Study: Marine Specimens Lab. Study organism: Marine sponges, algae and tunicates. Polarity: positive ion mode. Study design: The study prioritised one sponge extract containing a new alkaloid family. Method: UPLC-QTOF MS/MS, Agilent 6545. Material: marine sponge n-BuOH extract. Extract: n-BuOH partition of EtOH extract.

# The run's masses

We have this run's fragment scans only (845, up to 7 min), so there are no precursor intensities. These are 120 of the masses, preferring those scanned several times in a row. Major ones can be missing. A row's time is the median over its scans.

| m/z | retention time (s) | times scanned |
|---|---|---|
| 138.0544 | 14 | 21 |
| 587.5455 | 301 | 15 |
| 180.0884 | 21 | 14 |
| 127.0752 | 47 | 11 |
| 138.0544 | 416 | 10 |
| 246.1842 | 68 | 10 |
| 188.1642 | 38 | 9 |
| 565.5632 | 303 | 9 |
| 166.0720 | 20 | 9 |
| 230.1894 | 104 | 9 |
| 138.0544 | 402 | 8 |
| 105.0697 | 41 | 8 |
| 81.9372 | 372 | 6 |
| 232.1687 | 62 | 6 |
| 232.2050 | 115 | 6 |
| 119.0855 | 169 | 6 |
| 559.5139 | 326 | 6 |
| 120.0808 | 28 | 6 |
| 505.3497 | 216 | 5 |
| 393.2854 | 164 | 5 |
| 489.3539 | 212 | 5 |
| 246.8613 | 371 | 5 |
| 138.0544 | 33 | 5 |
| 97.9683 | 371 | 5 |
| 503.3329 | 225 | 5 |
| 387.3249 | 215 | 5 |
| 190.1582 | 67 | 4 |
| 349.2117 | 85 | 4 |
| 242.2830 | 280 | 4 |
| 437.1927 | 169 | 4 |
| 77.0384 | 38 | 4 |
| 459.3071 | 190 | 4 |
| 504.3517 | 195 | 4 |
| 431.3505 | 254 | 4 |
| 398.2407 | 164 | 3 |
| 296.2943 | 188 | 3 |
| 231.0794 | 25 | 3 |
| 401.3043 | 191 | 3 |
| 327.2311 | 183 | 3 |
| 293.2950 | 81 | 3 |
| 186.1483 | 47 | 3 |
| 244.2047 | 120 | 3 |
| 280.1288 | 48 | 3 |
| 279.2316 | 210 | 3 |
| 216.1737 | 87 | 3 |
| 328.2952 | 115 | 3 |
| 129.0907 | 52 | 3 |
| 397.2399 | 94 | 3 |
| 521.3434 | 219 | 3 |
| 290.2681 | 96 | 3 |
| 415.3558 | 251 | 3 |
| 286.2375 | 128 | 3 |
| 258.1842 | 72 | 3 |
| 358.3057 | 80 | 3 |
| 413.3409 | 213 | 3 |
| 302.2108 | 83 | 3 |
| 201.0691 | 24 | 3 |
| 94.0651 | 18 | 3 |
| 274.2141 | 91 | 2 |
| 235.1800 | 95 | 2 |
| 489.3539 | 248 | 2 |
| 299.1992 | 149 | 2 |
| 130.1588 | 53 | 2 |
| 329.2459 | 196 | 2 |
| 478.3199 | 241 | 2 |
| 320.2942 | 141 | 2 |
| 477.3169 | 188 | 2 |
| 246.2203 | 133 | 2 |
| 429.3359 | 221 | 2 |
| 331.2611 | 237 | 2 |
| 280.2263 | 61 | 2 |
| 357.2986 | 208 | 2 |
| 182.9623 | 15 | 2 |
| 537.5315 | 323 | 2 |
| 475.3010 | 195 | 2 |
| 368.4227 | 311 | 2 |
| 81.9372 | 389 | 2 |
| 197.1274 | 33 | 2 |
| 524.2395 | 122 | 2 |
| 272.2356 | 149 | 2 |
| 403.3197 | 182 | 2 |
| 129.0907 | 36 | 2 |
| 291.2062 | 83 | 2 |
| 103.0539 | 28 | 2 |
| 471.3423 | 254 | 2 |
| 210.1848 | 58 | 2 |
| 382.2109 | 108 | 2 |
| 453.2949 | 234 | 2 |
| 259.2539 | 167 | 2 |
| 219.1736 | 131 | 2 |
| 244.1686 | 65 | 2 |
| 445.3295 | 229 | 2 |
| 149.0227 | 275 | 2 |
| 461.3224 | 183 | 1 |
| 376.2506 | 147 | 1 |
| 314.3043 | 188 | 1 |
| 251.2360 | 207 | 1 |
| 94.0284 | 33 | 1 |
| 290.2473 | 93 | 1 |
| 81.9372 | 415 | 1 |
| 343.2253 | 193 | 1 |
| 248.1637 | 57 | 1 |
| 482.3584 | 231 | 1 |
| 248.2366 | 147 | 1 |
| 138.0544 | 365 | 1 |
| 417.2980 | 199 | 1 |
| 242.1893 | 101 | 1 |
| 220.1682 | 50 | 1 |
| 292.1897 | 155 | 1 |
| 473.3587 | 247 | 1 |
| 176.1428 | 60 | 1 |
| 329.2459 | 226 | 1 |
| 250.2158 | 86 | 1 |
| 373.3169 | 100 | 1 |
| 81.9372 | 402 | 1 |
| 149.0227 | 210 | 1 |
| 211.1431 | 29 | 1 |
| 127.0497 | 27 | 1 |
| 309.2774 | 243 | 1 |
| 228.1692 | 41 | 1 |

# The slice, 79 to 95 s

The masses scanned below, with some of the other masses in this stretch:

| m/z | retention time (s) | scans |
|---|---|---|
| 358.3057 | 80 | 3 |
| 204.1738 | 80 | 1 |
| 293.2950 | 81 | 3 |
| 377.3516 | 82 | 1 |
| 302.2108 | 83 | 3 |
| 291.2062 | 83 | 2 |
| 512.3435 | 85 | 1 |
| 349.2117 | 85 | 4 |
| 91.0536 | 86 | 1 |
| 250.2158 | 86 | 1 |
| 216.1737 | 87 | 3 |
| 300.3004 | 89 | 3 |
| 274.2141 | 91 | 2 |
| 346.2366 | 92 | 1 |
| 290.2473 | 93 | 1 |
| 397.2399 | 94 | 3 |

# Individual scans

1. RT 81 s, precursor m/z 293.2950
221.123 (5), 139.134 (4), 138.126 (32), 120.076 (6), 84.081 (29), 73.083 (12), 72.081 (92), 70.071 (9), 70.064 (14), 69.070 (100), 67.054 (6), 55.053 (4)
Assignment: Candidate ion formulas, none certain: C19H37N2+ 0.59. If right, neutral C19H36N2, [M+H]+. Assuming C19H37N2+: assigned ions: 138.126 C9H16N+, 84.081 C5H10N+, 72.081 C4H10N+, 70.064 C4H8N+, 69.070 C5H9+, 67.054 C5H7+, 55.053 C4H7+.

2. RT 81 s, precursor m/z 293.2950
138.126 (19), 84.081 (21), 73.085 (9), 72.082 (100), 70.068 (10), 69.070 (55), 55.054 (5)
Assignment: Candidate ion formulas, none certain: C19H37N2+ 0.58. Assuming C19H37N2+: fragment formulas: 138.126 C9H16N+, 84.081 C5H10N+, 72.082 C4H10N+, 69.070 C5H9+, 55.054 C4H7+.

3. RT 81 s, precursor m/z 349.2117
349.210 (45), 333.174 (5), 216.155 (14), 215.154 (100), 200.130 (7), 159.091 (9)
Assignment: Candidate ion formulas, none certain: C19H29N2O4+ 0.24.

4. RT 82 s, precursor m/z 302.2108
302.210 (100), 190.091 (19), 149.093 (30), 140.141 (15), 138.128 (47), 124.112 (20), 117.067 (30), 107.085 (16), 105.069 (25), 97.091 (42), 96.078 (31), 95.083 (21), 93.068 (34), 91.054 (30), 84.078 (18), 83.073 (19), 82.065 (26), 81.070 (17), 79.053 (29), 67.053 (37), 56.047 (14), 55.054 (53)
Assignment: Tentative composition C19H28NO2+. Confidence 0.53.
Peaks: 55.054 = C4H7+ | 67.053 = C5H7+ | 79.053 = C6H7+ | 81.070 = C6H9+ | 82.065 = C5H8N+ | 91.054 = C7H7+ | 93.068 = C7H9+ | 105.069 = C8H9+ | 107.085 = C8H11+ | 124.112 = C8H14N+ | 138.128 = C9H16N+ | 302.210 = precursor
Ranked candidates for C19H27NO2 [M+H]+: CC12CCC3C(CCC4CC=CCC43C)C1CC(=NO)C2=O 15% | not listed 85%

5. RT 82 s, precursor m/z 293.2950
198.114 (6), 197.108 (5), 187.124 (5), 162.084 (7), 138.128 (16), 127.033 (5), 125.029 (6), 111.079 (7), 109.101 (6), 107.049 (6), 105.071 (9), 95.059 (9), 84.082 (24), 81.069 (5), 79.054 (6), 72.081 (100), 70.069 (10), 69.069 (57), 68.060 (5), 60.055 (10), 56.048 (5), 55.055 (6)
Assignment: Candidate ion formulas, none certain: C19H37N2+ 0.54. Assuming C19H37N2+: assigned ions: 138.128 C9H16N+, 109.101 C8H13+, 84.082 C5H10N+, 81.069 C6H9+, 79.054 C6H7+, 72.081 C4H10N+, 69.069 C5H9+, 56.048 C3H6N+, 55.055 C4H7+.

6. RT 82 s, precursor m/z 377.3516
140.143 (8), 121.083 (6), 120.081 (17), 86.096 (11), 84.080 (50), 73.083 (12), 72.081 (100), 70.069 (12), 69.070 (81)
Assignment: C24H45N2O+; most likely C24H44N2O as [M+H]+. No structure assigned. Confidence 0.71.
Peaks: 69.070 = C5H9+ | 72.081 = C4H10N+ | 84.080 = C5H10N+ | 86.096 = C5H12N+ | 120.081 = C8H10N+ | 140.143 = C9H18N+

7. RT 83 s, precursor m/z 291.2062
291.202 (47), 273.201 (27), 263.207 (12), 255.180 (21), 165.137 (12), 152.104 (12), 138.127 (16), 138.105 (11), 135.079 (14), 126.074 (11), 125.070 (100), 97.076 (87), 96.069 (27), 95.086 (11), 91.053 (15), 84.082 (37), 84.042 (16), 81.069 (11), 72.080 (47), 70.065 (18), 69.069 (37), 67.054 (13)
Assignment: Tentative composition C17H27N2O2+. Confidence 0.63.
Peaks: 67.054 = C5H7+ | 69.069 = C5H9+ | 70.065 = C4H8N+ | 72.080 = C4H10N+ | 81.069 = C6H9+ | 84.082 = C5H10N+ | 91.053 = C7H7+ | 95.086 = C7H11+ | 97.076 = C5H9N2+ | 125.070 = C6H9N2O+ | 135.079 = C9H11O+ | 138.127 = C9H16N+ | 165.137 = C10H17N2+

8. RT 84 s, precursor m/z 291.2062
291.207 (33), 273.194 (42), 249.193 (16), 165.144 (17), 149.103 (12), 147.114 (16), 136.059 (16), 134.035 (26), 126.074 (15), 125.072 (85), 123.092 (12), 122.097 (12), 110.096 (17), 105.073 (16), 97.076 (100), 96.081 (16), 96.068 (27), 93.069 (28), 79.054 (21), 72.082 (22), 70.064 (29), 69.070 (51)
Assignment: Formula only (level 4): C17H26N2O2, [M+H]+.
Peaks: 69.070 = C5H9+ | 70.064 = C4H8N+ | 72.082 = C4H10N+ | 79.054 = C6H7+ | 93.069 = C7H9+ | 96.081 = C6H10N+ | 97.076 = C5H9N2+ | 110.096 = C7H12N+ | 122.097 = C8H12N+ | 123.092 = C7H11N2+ | 125.072 = C6H9N2O+ | 147.114 = C6H15N2O2+ | 273.194 = C17H25N2O+ | 291.207 = precursor

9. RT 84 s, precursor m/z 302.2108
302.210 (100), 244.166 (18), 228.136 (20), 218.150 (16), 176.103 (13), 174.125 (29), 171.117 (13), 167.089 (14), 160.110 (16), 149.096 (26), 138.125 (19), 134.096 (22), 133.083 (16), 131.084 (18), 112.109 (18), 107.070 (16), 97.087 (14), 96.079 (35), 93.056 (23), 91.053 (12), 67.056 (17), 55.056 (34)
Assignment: By mass alone: 171.117 C13H15+.

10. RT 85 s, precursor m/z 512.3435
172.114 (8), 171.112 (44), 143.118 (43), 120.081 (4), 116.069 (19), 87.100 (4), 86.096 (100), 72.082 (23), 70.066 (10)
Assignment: Ion formula C25H46N5O6+; adduct and structure open. Confidence 1.00.
Peaks: 70.066 = C4H8N+ | 72.082 = C4H10N+ | 86.096 = C5H12N+ | 120.081 = C8H10N+ | 143.118 = C7H15N2O+ | 171.112 = C8H15N2O2+

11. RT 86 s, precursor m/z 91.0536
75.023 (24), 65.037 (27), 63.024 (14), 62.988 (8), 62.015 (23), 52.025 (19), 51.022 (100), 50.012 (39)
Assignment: Ion formula C7H7+; adduct and structure open. Confidence 0.90.
Peaks: 51.022 = C4H3+ | 63.024 = C5H3+

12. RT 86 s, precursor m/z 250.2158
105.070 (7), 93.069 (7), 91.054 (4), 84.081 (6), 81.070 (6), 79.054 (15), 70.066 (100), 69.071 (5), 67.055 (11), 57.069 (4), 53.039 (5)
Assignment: C16H28NO+; most likely C16H27NO as [M+H]+. No structure assigned. Confidence 0.83.
Peaks: 53.039 = C4H5+ | 57.069 = C4H9+ | 67.055 = C5H7+ | 69.071 = C5H9+ | 70.066 = C4H8N+ | 79.054 = C6H7+ | 81.070 = C6H9+ | 84.081 = C5H10N+ | 91.054 = C7H7+ | 93.069 = C7H9+ | 105.070 = C8H9+

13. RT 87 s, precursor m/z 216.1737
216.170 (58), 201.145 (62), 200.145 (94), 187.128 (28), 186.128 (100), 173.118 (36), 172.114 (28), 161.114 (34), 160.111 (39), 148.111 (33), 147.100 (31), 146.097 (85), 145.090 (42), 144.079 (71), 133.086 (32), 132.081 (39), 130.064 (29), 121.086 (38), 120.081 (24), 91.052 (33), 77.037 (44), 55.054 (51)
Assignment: Neutral losses: C4H8 to 160.111, C5H8 to 148.111. Candidate ion formulas, none certain: C15H22N+ 0.63. If right, neutral C15H21N, [M+H]+. Assuming C15H22N+: fragment formulas: 200.145 C14H18N+, 186.128 C13H16N+, 160.111 C11H14N+, 148.111 C10H14N+, 146.097 C10H12N+, 132.081 C9H10N+, 130.064 C9H8N+, 120.081 C8H10N+, 55.054 C4H7+.

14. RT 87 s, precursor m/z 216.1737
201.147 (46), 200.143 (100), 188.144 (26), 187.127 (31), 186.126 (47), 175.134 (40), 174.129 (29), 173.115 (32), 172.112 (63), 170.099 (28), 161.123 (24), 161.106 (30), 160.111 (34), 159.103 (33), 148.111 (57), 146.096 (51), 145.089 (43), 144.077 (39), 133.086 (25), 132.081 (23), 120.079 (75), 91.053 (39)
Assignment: Ion formula C15H22N+; adduct and structure open. Confidence 0.91.
Peaks: 91.053 = C7H7+ | 120.079 = C8H10N+ | 132.081 = C9H10N+ | 146.096 = C10H12N+ | 148.111 = C10H14N+ | 160.111 = C11H14N+ | 172.112 = C12H14N+ | 174.129 = C12H16N+ | 186.126 = C13H16N+ | 188.144 = C13H18N+ | 200.143 = C14H18N+

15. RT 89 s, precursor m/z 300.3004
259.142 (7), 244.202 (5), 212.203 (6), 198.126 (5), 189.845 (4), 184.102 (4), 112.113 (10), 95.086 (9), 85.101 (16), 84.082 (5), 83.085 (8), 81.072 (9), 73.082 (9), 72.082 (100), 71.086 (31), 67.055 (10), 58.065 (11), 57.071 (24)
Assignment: Formula only (level 4): C17H37N3O, [M+H]+.
Peaks: 57.071 = C4H9+ | 58.065 = C3H8N+ | 67.055 = C5H7+ | 71.086 = C5H11+ | 72.082 = C4H10N+ | 83.085 = C6H11+ | 84.082 = C5H10N+ | 85.101 = C6H13+ | 95.086 = C7H11+ | 112.113 = C7H14N+

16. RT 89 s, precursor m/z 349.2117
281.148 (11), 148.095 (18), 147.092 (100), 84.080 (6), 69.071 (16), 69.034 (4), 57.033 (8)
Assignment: Neutral losses: C5H8 to 281.148. Candidate ion formulas, none certain: C19H29N2O4+ 0.50. If right, neutral C19H28N2O4, [M+H]+. Assuming C19H29N2O4+: peaks explained: 281.148 C14H21N2O4+, 147.092 C9H11N2+, 84.080 C5H10N+, 69.071 C5H9+, 69.034 C4H5O+, 57.033 C3H5O+.

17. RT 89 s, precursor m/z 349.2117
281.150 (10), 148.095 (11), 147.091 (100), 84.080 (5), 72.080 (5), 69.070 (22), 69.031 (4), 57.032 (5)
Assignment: Neutral losses: C5H8 to 281.150. By mass alone: 84.080 C5H10N+, 72.080 C4H10N+, 69.070 C5H9+.

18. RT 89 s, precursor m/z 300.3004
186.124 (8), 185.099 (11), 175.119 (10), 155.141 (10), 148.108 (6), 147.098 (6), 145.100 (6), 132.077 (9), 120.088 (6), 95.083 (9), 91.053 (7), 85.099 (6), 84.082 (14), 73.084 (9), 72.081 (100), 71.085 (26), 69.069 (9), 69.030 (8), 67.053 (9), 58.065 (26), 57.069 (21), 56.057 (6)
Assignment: By mass alone: 84.082 C5H10N+, 72.081 C4H10N+, 71.085 C5H11+, 69.069 C5H9+, 58.065 C3H8N+, 57.069 C4H9+. Candidate ion formulas, none certain: C17H38N3O+ 0.23. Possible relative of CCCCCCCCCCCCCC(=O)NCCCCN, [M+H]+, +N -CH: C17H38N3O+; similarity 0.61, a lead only.

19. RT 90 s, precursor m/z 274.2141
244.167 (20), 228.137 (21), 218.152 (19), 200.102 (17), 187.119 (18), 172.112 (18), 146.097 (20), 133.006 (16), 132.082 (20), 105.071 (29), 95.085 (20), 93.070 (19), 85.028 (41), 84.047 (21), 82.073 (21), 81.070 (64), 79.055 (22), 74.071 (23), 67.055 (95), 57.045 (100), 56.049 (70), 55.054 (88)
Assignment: Neutral losses: C4H8 to 218.152. By mass alone: 93.070 C7H9+, 81.070 C6H9+, 79.055 C6H7+, 74.071 C2H8N3+, 67.055 C5H7+, 57.045 C2H5N2+, 56.049 C3H6N+, 55.054 C4H7+.

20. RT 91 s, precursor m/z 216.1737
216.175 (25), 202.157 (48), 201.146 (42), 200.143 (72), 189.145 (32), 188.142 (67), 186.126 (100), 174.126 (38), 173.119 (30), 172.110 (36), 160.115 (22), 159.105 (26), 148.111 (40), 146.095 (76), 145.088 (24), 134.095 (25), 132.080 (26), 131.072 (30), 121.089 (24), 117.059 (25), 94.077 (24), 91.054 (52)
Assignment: Tentative composition C15H22N+. Confidence 0.90.
Peaks: 91.054 = C7H7+ | 132.080 = C9H10N+ | 146.095 = C10H12N+ | 148.111 = C10H14N+ | 174.126 = C12H16N+ | 186.126 = C13H16N+ | 188.142 = C13H18N+ | 200.143 = C14H18N+ | 202.157 = C14H20N+ | 216.175 = precursor
Ranked candidates for C15H21N [M+H]+: Epiguaipyridine, C=C(C)C1CCC(C)c2ccc(C)nc2C1 15% | Myrmicarin 215B, CC=Cc1c(CC)c2n3c1CCC3CCC2 3% | not listed 82%

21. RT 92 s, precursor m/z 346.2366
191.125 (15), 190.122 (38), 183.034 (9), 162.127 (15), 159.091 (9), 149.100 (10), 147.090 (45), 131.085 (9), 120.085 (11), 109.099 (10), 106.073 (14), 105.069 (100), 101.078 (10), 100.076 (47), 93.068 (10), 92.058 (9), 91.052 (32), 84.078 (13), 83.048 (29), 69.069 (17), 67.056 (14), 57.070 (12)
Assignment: Tentative composition C21H32NO3+. Confidence 0.84.
Peaks: 57.070 = C4H9+ | 69.069 = C5H9+ | 83.048 = C5H7O+ | 100.076 = C5H10NO+ | 105.069 = C8H9+ | 131.085 = C10H11+ | 162.127 = C11H16N+ | 190.122 = C12H16NO+

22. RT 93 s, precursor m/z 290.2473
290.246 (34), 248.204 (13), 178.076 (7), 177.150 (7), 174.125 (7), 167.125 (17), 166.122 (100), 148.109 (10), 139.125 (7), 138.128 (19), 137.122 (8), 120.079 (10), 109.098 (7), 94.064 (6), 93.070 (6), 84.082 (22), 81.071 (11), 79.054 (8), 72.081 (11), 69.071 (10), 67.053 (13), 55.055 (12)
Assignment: C19H32NO+; most likely C19H31NO as [M+H]+. No structure assigned. Confidence 0.78.
Peaks: 55.055 = C4H7+ | 67.053 = C5H7+ | 69.071 = C5H9+ | 72.081 = C4H10N+ | 79.054 = C6H7+ | 81.071 = C6H9+ | 84.082 = C5H10N+ | 93.070 = C7H9+ | 94.064 = C6H8N+ | 138.128 = C9H16N+ | 166.122 = C10H16NO+ | 290.246 = precursor

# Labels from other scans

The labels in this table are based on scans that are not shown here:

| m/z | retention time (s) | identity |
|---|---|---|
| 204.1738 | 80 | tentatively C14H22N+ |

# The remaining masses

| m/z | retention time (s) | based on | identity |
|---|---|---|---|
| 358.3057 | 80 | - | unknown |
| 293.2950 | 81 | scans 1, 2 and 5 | unknown |
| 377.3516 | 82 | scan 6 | probably C24H44N2O [M+H]+ |
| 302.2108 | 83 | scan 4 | tentatively C19H28NO2+ |
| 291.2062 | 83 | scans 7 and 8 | probably C17H26N2O2 [M+H]+ |
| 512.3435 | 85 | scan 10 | C25H46N5O6+ |
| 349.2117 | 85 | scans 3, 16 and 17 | unknown |
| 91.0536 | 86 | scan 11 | C7H7+ |
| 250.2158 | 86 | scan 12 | probably C16H27NO [M+H]+ |
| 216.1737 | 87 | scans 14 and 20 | C15H22N+ |
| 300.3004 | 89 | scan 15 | probably C17H37N3O [M+H]+ |
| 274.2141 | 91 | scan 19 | unknown |
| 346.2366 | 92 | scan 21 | tentatively C21H32NO3+ |
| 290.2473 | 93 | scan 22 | probably C19H31NO [M+H]+ |
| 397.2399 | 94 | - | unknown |